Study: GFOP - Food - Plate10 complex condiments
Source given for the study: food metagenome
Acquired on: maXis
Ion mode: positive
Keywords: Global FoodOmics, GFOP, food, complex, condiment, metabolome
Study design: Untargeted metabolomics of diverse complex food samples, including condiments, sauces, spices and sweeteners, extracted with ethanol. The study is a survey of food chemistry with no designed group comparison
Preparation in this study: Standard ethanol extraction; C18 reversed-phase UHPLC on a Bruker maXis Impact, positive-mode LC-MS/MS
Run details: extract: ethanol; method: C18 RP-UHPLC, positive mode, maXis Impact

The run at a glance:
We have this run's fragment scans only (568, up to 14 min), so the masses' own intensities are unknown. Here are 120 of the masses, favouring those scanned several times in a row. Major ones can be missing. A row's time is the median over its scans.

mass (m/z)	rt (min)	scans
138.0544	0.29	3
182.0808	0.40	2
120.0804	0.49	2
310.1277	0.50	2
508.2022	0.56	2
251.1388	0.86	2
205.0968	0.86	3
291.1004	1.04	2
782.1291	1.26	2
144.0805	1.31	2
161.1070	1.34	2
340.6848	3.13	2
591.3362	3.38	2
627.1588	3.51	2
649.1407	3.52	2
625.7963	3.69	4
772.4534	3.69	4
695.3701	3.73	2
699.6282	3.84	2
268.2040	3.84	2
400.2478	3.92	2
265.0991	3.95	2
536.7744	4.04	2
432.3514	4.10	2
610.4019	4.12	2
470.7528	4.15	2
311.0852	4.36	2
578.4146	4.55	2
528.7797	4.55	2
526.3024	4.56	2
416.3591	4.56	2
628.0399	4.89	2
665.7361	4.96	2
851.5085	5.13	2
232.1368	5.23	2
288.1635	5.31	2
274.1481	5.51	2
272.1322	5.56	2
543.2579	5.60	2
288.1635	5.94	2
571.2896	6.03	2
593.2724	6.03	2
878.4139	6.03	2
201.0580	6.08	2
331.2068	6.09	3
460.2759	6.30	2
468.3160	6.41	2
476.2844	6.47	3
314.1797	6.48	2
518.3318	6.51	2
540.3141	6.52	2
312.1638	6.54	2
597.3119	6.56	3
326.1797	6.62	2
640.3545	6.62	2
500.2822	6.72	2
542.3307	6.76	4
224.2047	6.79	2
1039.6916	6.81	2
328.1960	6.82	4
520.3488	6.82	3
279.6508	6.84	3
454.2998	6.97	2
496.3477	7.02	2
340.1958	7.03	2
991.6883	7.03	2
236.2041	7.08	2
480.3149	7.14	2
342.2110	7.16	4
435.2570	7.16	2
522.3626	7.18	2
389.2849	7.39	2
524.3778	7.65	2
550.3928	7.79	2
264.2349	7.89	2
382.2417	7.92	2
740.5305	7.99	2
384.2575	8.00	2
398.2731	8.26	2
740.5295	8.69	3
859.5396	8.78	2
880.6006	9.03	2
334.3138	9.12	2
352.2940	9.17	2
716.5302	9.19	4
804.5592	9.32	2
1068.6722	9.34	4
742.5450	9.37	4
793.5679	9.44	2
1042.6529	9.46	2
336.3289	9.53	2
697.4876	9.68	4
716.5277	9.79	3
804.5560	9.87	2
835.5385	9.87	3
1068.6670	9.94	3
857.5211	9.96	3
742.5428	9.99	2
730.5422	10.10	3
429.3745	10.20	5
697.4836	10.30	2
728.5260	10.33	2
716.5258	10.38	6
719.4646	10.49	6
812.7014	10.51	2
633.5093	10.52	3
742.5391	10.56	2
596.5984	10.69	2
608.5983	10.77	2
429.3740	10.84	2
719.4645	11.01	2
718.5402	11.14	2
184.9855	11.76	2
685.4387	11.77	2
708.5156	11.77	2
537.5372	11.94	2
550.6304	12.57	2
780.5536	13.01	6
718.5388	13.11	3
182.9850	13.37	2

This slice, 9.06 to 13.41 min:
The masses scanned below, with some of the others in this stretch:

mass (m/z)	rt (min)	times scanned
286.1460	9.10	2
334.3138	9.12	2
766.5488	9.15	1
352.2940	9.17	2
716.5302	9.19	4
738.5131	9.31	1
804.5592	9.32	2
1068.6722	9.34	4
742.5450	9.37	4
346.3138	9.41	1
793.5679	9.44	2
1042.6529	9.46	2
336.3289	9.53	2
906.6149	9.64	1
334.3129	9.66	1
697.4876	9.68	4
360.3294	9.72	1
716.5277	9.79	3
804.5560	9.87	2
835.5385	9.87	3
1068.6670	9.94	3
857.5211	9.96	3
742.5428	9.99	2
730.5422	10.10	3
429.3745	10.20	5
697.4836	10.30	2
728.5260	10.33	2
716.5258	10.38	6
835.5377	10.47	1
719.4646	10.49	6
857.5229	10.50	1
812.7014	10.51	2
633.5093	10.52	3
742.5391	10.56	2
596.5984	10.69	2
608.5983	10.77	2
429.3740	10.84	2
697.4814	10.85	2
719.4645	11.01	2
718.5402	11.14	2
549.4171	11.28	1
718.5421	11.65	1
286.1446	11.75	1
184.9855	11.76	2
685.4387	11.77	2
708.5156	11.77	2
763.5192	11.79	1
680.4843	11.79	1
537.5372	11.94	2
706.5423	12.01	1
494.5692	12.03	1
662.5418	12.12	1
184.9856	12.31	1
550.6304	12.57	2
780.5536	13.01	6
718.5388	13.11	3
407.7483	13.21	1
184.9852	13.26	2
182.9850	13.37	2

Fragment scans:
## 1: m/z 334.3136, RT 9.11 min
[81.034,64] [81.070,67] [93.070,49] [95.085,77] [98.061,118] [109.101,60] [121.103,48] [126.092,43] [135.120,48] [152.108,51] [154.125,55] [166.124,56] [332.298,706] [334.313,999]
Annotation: Ion formula C22H40NO+; adduct and structure open.

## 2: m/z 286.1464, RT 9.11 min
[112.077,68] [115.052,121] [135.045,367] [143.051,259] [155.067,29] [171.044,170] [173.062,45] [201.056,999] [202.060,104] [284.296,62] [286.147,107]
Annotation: Ion formula C17H20NO3+; adduct and structure open. Estimated probability 0.93. Class: Benzodioxoles. This scan alone may not settle the call.
Peak formulas, by exact mass:
  112.077 C6H10NO+ loss of C11H10O2
  115.052 C9H7+ loss of C8H13NO3
  135.045 C8H7O2+ loss of C9H13NO
  171.044 C11H7O2+ loss of C6H13NO
  173.062 C11H9O2+ loss of C6H11NO
  201.056 C12H9O3+ loss of C5H11N
  286.147 C17H20NO3+ precursor

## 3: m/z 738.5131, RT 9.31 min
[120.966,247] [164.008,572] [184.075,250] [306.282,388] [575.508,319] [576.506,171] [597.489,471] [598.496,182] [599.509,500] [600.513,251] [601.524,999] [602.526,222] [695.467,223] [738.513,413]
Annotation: Tentative composition C41H73NO8P+. Estimated probability 0.77. Class: Glycerophospholipids. This scan alone may not settle the call.
Peak formulas, by exact mass:
  306.282 C20H36NO+
  575.508 C37H67O4+ loss of C4H6NO4P
  597.489 C39H65O4+ loss of C2H8NO4P
  598.496 C35H69NO4P+ loss of C6H4O4
  599.509 C39H67O4+ loss of C2H6NO4P
  601.524 C39H69O4+ loss of C2H4NO4P
  695.467 C39H68O8P+ loss of C2H5N
  738.513 C41H73NO8P+ precursor

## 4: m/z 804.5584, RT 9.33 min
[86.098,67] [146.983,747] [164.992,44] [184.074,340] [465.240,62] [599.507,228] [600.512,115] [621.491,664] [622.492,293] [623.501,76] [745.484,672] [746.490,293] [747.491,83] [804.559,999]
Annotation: A weak lead: PC 36:4, C44H80NO8P, [M+Na]+. Estimated probability 0.61.
Peak formulas, by exact mass:
  86.098 C5H12N+
  164.992 C2H7NaO5P+
  745.484 C41H71NaO8P+ loss of C3H9N
  804.559 C44H80NNaO8P+ precursor

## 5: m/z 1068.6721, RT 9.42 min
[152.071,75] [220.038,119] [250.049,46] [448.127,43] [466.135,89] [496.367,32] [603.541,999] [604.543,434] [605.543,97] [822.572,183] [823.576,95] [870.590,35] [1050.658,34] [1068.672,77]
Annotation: C53H99NO18P+; most likely C53H98NO18P as [M+H]+. No structure assigned. This scan alone may not settle the call. Estimated probability 0.70.
Peak formulas, by exact mass:
  152.071 C8H10NO2+
  1068.672 C53H99NO18P+ precursor

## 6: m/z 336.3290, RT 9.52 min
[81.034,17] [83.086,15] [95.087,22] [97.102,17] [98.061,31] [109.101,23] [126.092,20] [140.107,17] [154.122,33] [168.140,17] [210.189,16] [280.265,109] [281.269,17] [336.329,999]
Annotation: Likely the lipid FA 18:2 amide of isobutylamine (C22H41NO, [M+H]+). This scan alone may not settle the call. Estimated probability 0.84.
Peak formulas, by exact mass:
  81.034 C5H5O+
  83.086 C6H11+
  95.087 C7H11+
  97.102 C7H13+
  98.061 C5H8NO+
  109.101 C8H13+
  126.092 C7H12NO+
  140.107 C8H14NO+ loss of C14H28
  154.122 C9H16NO+ loss of C13H26
  168.140 C10H18NO+ loss of C12H24
  280.265 C18H34NO+ loss of C4H8
  336.329 C22H42NO+ precursor

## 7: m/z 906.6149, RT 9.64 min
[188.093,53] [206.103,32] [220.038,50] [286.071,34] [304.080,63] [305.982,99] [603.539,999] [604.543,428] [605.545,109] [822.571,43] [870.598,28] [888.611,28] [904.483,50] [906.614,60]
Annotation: Tentatively CCCCCC=CCC=CCCCCCCCC(=O)OC(COC(=O)CCCCCCCCCCCCCCCCC)COP(=O)(O)OCCNCC1(O)OCC(O)C(O)C1O or a related isomer (C47H88NO13P, [M+H]+). Estimated probability 0.52. Class: Glycerophospholipids.
Candidates for C47H88NO13P [M+H]+, with the chance of each:
  CCCCCC=CCC=CCCCCCCCC(=O)OC(COC(=O)CCCCCCCCCCCCCCCCC)COP(=O)(O)OCCNCC1(O)OCC(O)C(O)C1O: 0.29
  not listed: 0.71
Peak formulas, by exact mass:
  188.093 C8H14NO4+
  603.539 C39H71O4+
  906.614 C47H89NO13P+ precursor

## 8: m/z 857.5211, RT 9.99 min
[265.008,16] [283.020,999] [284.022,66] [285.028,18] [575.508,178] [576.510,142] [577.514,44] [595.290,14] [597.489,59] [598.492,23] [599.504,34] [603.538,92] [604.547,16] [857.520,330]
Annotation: C43H79NaO13P+; most likely C43H79O13P as [M+Na]+. No structure assigned. Estimated probability 0.98. Class: Glycerophospholipids.

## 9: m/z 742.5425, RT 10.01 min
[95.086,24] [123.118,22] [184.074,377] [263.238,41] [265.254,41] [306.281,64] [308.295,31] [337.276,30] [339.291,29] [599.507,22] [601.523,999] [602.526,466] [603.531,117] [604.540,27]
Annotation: Ion formula C41H77NO8P+; adduct and structure open. Estimated probability 0.99. Class: Glycerophospholipids.
Peak formulas, by exact mass:
  263.238 C18H31O+
  265.254 C18H33O+
  306.281 C20H36NO+
  601.523 C39H69O4+ loss of C2H8NO4P

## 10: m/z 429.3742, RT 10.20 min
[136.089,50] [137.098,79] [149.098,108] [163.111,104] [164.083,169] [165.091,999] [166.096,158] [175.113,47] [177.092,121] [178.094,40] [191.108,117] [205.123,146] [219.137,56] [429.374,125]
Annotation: C29H49O2+; most likely C29H48O2 as [M+H]+. No structure assigned. Estimated probability 0.73. Class: Prenol lipids.
Peak formulas, by exact mass:
  137.098 C9H13O+
  149.098 C10H13O+
  163.111 C11H15O+
  165.091 C10H13O2+
  175.113 C12H15O+
  177.092 C11H13O2+
  191.108 C12H15O2+
  205.123 C13H17O2+
  219.137 C14H19O2+
  429.374 C29H49O2+ precursor

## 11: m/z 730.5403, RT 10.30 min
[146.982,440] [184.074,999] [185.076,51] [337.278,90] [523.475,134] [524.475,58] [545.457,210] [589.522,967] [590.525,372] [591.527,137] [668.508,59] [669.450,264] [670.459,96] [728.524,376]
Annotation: Ion formula C40H77NO8P+; adduct and structure open. Estimated probability 0.99. Class: Glycerophospholipids.
Peak formulas, by exact mass:
  523.475 C33H63O4+
  545.457 C35H61O4+
  589.522 C38H69O4+ loss of C2H8NO4P

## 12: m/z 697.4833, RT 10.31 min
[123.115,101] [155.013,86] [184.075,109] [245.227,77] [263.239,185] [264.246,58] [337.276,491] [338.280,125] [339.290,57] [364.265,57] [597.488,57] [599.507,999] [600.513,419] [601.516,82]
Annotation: C39H70O8P+; most likely C39H69O8P as [M+H]+. No structure assigned. Estimated probability 0.95. Class: Glycerophospholipids.
Peak formulas, by exact mass:
  123.115 C9H15+
  245.227 C18H29+
  263.239 C18H31O+
  337.276 C21H37O3+
  339.290 C21H39O3+
  597.488 C39H65O4+
  599.507 C39H67O4+ loss of H3PO4

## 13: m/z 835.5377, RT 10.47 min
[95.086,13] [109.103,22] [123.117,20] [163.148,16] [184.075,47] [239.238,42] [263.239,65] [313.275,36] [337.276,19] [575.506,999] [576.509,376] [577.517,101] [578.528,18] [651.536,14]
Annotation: C43H80O13P+; most likely C43H79O13P as [M+H]+. No structure assigned. Estimated probability 0.94. Class: Glycerophospholipids.
Peak formulas, by exact mass:
  239.238 C16H31O+
  263.239 C18H31O+
  575.506 C37H67O4+

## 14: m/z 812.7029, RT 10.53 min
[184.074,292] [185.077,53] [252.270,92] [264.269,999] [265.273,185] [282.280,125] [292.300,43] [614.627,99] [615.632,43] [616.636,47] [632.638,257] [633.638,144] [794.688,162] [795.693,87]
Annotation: C48H94NO8+; most likely C48H93NO8 as [M+H]+. No structure assigned. Estimated probability 0.98. Class: Sphingolipids.
Peak formulas, by exact mass:
  252.270 C17H34N+
  264.269 C18H34N+
  282.280 C18H36NO+
  292.300 C20H38N+
  614.627 C42H80NO+ loss of C6H14O7
  616.636 C42H82NO+ loss of C6H12O7
  632.638 C42H82NO2+ loss of C6H12O6
  633.638 C46H81+
  794.688 C48H92NO7+ loss of H2O

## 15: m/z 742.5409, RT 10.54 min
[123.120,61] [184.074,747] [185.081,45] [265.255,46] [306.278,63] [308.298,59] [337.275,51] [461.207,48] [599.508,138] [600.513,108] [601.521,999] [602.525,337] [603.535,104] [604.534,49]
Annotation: Ion formula C41H77NO8P+; adduct and structure open. Estimated probability 0.99. Class: Glycerophospholipids.
Peak formulas, by exact mass:
  185.081 C9H13O4+
  265.255 C18H33O+
  306.278 C20H36NO+
  308.298 C20H38NO+
  337.275 C21H37O3+
  599.508 C39H67O4+
  601.521 C39H69O4+ loss of C2H8NO4P
  603.535 C39H71O4+ loss of C2H6NO4P

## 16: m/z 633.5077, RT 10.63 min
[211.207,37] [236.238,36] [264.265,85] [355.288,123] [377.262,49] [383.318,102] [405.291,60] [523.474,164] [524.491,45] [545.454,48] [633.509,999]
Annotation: C37H70NaO6+; most likely C37H70O6 as [M+Na]+. No structure assigned. Estimated probability 0.95. Class: Glycerolipids.
Peak formulas, by exact mass:
  211.207 C14H27O+
  355.288 C21H39O4+
  377.262 C21H38NaO4+
  383.318 C23H43O4+
  633.509 C37H70NaO6+ precursor

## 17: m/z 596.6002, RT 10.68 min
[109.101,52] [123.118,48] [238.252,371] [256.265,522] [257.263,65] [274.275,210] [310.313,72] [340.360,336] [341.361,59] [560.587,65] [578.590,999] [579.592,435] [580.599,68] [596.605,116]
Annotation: A weak lead: Cer 38:0;O2, C38H77NO3, [M+H]+. Estimated probability 0.66.
Peak formulas, by exact mass:
  109.101 C8H13+
  123.118 C9H15+
  238.252 C16H32N+
  256.265 C16H34NO+
  274.275 C16H36NO2+
  310.313 C20H40NO+
  340.360 C22H46NO+
  578.590 C38H76NO2+ loss of H2O

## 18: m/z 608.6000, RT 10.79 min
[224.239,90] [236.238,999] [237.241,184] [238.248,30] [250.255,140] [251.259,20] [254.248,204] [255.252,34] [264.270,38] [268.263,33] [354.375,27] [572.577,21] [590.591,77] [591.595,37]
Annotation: A weak lead: Cer 39:1;O2, C39H77NO3, [M+H]+. Estimated probability 0.66.
Peak formulas, by exact mass:
  224.239 C15H30N+
  236.238 C16H30N+
  250.255 C17H32N+
  254.248 C16H32NO+
  590.591 C39H76NO2+ loss of H2O

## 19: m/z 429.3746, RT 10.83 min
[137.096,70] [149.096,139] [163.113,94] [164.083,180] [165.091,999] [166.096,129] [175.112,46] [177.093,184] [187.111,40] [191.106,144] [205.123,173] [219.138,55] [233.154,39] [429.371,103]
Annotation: C29H49O2+; most likely C29H48O2 as [M+H]+. No structure assigned. Estimated probability 0.74. Class: Prenol lipids.
Peak formulas, by exact mass:
  137.096 C9H13O+
  149.096 C10H13O+
  163.113 C11H15O+
  165.091 C10H13O2+
  175.112 C12H15O+
  177.093 C11H13O2+
  187.111 C13H15O+
  191.106 C12H15O2+
  205.123 C13H17O2+
  219.138 C14H19O2+
  429.371 C29H49O2+ precursor

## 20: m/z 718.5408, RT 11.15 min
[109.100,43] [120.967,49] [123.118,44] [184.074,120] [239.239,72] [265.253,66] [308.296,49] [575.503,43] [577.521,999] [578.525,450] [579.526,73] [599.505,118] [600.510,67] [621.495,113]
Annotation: Ion formula C39H77NO8P+; adduct and structure open. Estimated probability 1.00. Class: Glycerophospholipids.
Peak formulas, by exact mass:
  109.100 C8H13+
  120.967 C2H2O4P+
  123.118 C9H15+
  239.239 C16H31O+
  265.253 C18H33O+
  308.296 C20H38NO+
  575.503 C37H67O4+
  577.521 C37H69O4+ loss of C2H8NO4P
  600.510 C35H71NO4P+ loss of C4H6O4

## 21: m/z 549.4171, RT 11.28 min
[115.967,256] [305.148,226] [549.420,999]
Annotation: Tentative composition C31H58NaO6+. This scan alone may not settle the call.

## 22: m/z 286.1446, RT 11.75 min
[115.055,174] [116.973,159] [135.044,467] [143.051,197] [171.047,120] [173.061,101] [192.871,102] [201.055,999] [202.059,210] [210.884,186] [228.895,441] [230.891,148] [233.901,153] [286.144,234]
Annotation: Ion formula C17H20NO3+; adduct and structure open.

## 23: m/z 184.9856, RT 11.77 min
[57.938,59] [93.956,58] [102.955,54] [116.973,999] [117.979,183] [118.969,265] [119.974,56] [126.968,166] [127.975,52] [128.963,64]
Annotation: Likely inorganic or metal-containing ion. Estimated probability 0.80.

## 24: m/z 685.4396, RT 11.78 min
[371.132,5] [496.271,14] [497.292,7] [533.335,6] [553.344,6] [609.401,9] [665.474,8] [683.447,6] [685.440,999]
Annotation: [M+Na]+ of C42H63O4P, probably Tris(2,4-di-tert-butylphenyl)phosphate, CC(C)(C)c1ccc(OP(=O)(Oc2ccc(C(C)(C)C)cc2C(C)(C)C)Oc2ccc(C(C)(C)C)cc2C(C)(C)C)c(C(C)(C)C)c1. Estimated probability 0.75. Class: Organic phosphoric acids and derivatives. This ion alone may not settle the call.

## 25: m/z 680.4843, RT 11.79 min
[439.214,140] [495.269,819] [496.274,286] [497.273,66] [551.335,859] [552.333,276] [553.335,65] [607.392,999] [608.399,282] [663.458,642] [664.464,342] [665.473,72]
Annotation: Elutes with scan 24, and the two masses fit one molecule, C42H63O4P, as [M+Na]+ there and [M+NH4]+ here. [M+NH4]+ of C42H63O4P, probably Tris(2,4-di-tert-butylphenyl)phosphate, CC(C)(C)c1ccc(OP(=O)(Oc2ccc(C(C)(C)C)cc2C(C)(C)C)Oc2ccc(C(C)(C)C)cc2C(C)(C)C)c(C(C)(C)C)c1. Estimated probability 0.80. Class: Organic phosphoric acids and derivatives.
Candidates for C42H63O4P [M+NH4]+, with the chance of each:
  Tris(2,4-di-tert-butylphenyl)phosphate, CC(C)(C)c1ccc(OP(=O)(Oc2ccc(C(C)(C)C)cc2C(C)(C)C)Oc2ccc(C(C)(C)C)cc2C(C)(C)C)c(C(C)(C)C)c1: 0.80
  not listed: 0.20
Peak formulas, by exact mass:
  495.269 C30H40O4P+ loss of C12H27N
  607.392 C38H56O4P+ loss of C4H11N
  663.458 C42H64O4P+ loss of NH3

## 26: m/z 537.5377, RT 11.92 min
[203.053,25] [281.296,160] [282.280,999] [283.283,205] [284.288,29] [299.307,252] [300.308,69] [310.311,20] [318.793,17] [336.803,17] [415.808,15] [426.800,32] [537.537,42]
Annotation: Tentatively N-[2-(hexadecanoylamino)ethyl]hexadecanamide, CCCCCCCCCCCCCCCC(=O)NCCNC(=O)CCCCCCCCCCCCCCC or a related isomer (C34H68N2O2, [M+H]+). Estimated probability 0.65. Class: Fatty Acyls.
Peak formulas, by exact mass:
  281.296 C18H37N2+
  282.280 C18H36NO+
  299.307 C18H39N2O+
  537.537 C34H69N2O2+ precursor

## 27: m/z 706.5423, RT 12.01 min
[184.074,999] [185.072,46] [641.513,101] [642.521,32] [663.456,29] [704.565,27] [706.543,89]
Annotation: Likely the lipid PC 30:0 (C38H76NO8P, [M+H]+). Estimated probability 0.81.
Peak formulas, by exact mass:
  641.513 C34H74O8P+ loss of C4H3N
  706.543 C38H77NO8P+ precursor

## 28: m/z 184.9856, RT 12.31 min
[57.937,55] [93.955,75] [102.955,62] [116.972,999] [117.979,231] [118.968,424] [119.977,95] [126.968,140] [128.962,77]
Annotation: Likely inorganic or metal-containing ion. Estimated probability 0.80.

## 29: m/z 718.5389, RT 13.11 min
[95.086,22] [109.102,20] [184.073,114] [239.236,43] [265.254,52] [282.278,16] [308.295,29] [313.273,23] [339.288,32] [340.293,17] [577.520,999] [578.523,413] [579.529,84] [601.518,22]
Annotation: Ion formula C39H77NO8P+; adduct and structure open. Estimated probability 1.00. Class: Glycerophospholipids.
Peak formulas, by exact mass:
  184.073 C5H15NO4P+
  239.236 C16H31O+
  265.254 C18H33O+
  577.520 C37H69O4+ loss of C2H8NO4P

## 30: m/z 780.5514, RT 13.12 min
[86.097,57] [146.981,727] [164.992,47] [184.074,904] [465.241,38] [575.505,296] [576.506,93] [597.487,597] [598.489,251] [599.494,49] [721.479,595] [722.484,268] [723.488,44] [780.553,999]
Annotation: Tentative composition C42H80NNaO8P+. Estimated probability 0.62. Class: Glycerophospholipids.
Peak formulas, by exact mass:
  86.097 C5H12N+
  146.981 C2H5NaO4P+
  164.992 C2H7NaO5P+
  721.479 C39H71NaO8P+ loss of C3H9N
  780.553 C42H80NNaO8P+ precursor

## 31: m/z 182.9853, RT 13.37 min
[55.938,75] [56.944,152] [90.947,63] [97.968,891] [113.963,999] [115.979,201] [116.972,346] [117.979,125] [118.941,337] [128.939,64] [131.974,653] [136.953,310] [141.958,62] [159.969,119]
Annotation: Likely inorganic or metal-containing ion. Estimated probability 0.80.

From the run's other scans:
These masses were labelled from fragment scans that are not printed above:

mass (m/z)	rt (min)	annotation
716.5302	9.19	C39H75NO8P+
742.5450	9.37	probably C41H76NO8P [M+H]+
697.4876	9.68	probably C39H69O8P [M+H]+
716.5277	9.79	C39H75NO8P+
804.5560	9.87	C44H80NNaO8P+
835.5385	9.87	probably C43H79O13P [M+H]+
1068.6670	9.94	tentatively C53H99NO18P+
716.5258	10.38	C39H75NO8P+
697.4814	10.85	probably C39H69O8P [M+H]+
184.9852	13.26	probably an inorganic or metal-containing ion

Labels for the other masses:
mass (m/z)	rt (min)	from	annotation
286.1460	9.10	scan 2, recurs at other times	probably C17H20NO3+ (perhaps background, or a peak's tail)
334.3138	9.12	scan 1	probably C22H40NO+
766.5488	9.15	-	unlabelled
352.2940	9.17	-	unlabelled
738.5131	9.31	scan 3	tentatively C41H73NO8P+
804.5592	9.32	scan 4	tentatively PC 36:4, C44H80NO8P [M+Na]+
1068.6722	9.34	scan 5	probably C53H98NO18P [M+H]+
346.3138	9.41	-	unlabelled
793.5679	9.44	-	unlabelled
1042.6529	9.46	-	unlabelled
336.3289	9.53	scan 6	likely FA 18:2 amide of isobutylamine, C22H41NO [M+H]+
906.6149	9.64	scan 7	tentatively CCCCCC=CCC=CCCCCCCCC(=O)OC(COC(=O)CCCCCCCCCCCCCCCCC)COP(=O)(O)OCCNCC1(O)OCC(O)C(O)C1O or an isomer, C47H88NO13P [M+H]+
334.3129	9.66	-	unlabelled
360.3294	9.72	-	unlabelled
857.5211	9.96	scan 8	probably C43H79O13P [M+Na]+
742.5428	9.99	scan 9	C41H77NO8P+
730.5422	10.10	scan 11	C40H77NO8P+
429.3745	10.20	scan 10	probably C29H48O2 [M+H]+
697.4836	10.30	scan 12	probably C39H69O8P [M+H]+
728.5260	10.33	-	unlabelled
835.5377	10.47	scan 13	probably C43H79O13P [M+H]+
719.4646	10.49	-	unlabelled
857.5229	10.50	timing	probably [M+Na]+ of the molecule that gives 835.5377 (C43H79O13P)
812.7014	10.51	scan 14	probably C48H93NO8 [M+H]+
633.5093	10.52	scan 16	probably C37H70O6 [M+Na]+
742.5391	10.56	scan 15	C41H77NO8P+
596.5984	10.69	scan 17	tentatively Cer 38:0;O2, C38H77NO3 [M+H]+
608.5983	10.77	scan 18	tentatively Cer 39:1;O2, C39H77NO3 [M+H]+
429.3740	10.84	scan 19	probably C29H48O2 [M+H]+
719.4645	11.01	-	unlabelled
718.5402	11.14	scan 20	C39H77NO8P+
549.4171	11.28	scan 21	tentatively C31H58NaO6+
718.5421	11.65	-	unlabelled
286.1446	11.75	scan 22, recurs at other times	probably C17H20NO3+ (perhaps background, or a peak's tail)
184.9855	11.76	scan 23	probably an inorganic or metal-containing ion
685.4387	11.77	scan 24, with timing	probably [M+Na]+ of the molecule that gives 680.4843 (likely Tris(2,4-di-tert-butylphenyl)phosphate), usually a lab contaminant
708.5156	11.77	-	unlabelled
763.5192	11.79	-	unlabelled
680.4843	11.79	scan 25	likely Tris(2,4-di-tert-butylphenyl)phosphate, C42H63O4P [M+NH4]+, usually a lab contaminant
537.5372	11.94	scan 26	tentatively N-[2-(hexadecanoylamino)ethyl]hexadecanamide or an isomer, C34H68N2O2 [M+H]+, usually a lab contaminant
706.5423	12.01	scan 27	likely PC 30:0, C38H76NO8P [M+H]+
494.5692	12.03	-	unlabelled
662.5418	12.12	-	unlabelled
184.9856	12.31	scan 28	probably an inorganic or metal-containing ion
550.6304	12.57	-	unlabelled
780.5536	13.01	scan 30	tentatively C42H80NNaO8P+
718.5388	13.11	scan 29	C39H77NO8P+
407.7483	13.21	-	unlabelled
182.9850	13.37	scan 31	probably an inorganic or metal-containing ion

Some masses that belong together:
- At 10.47 min, 2 masses probably come from one molecule, C43H79O13P: 835.5377 [M+H]+ and 857.5229 [M+Na]+.
- At 11.79 min, 2 masses probably come from one molecule, likely Tris(2,4-di-tert-butylphenyl)phosphate (C42H63O4P), usually a lab contaminant: 680.4843 [M+NH4]+ and 685.4387 [M+Na]+.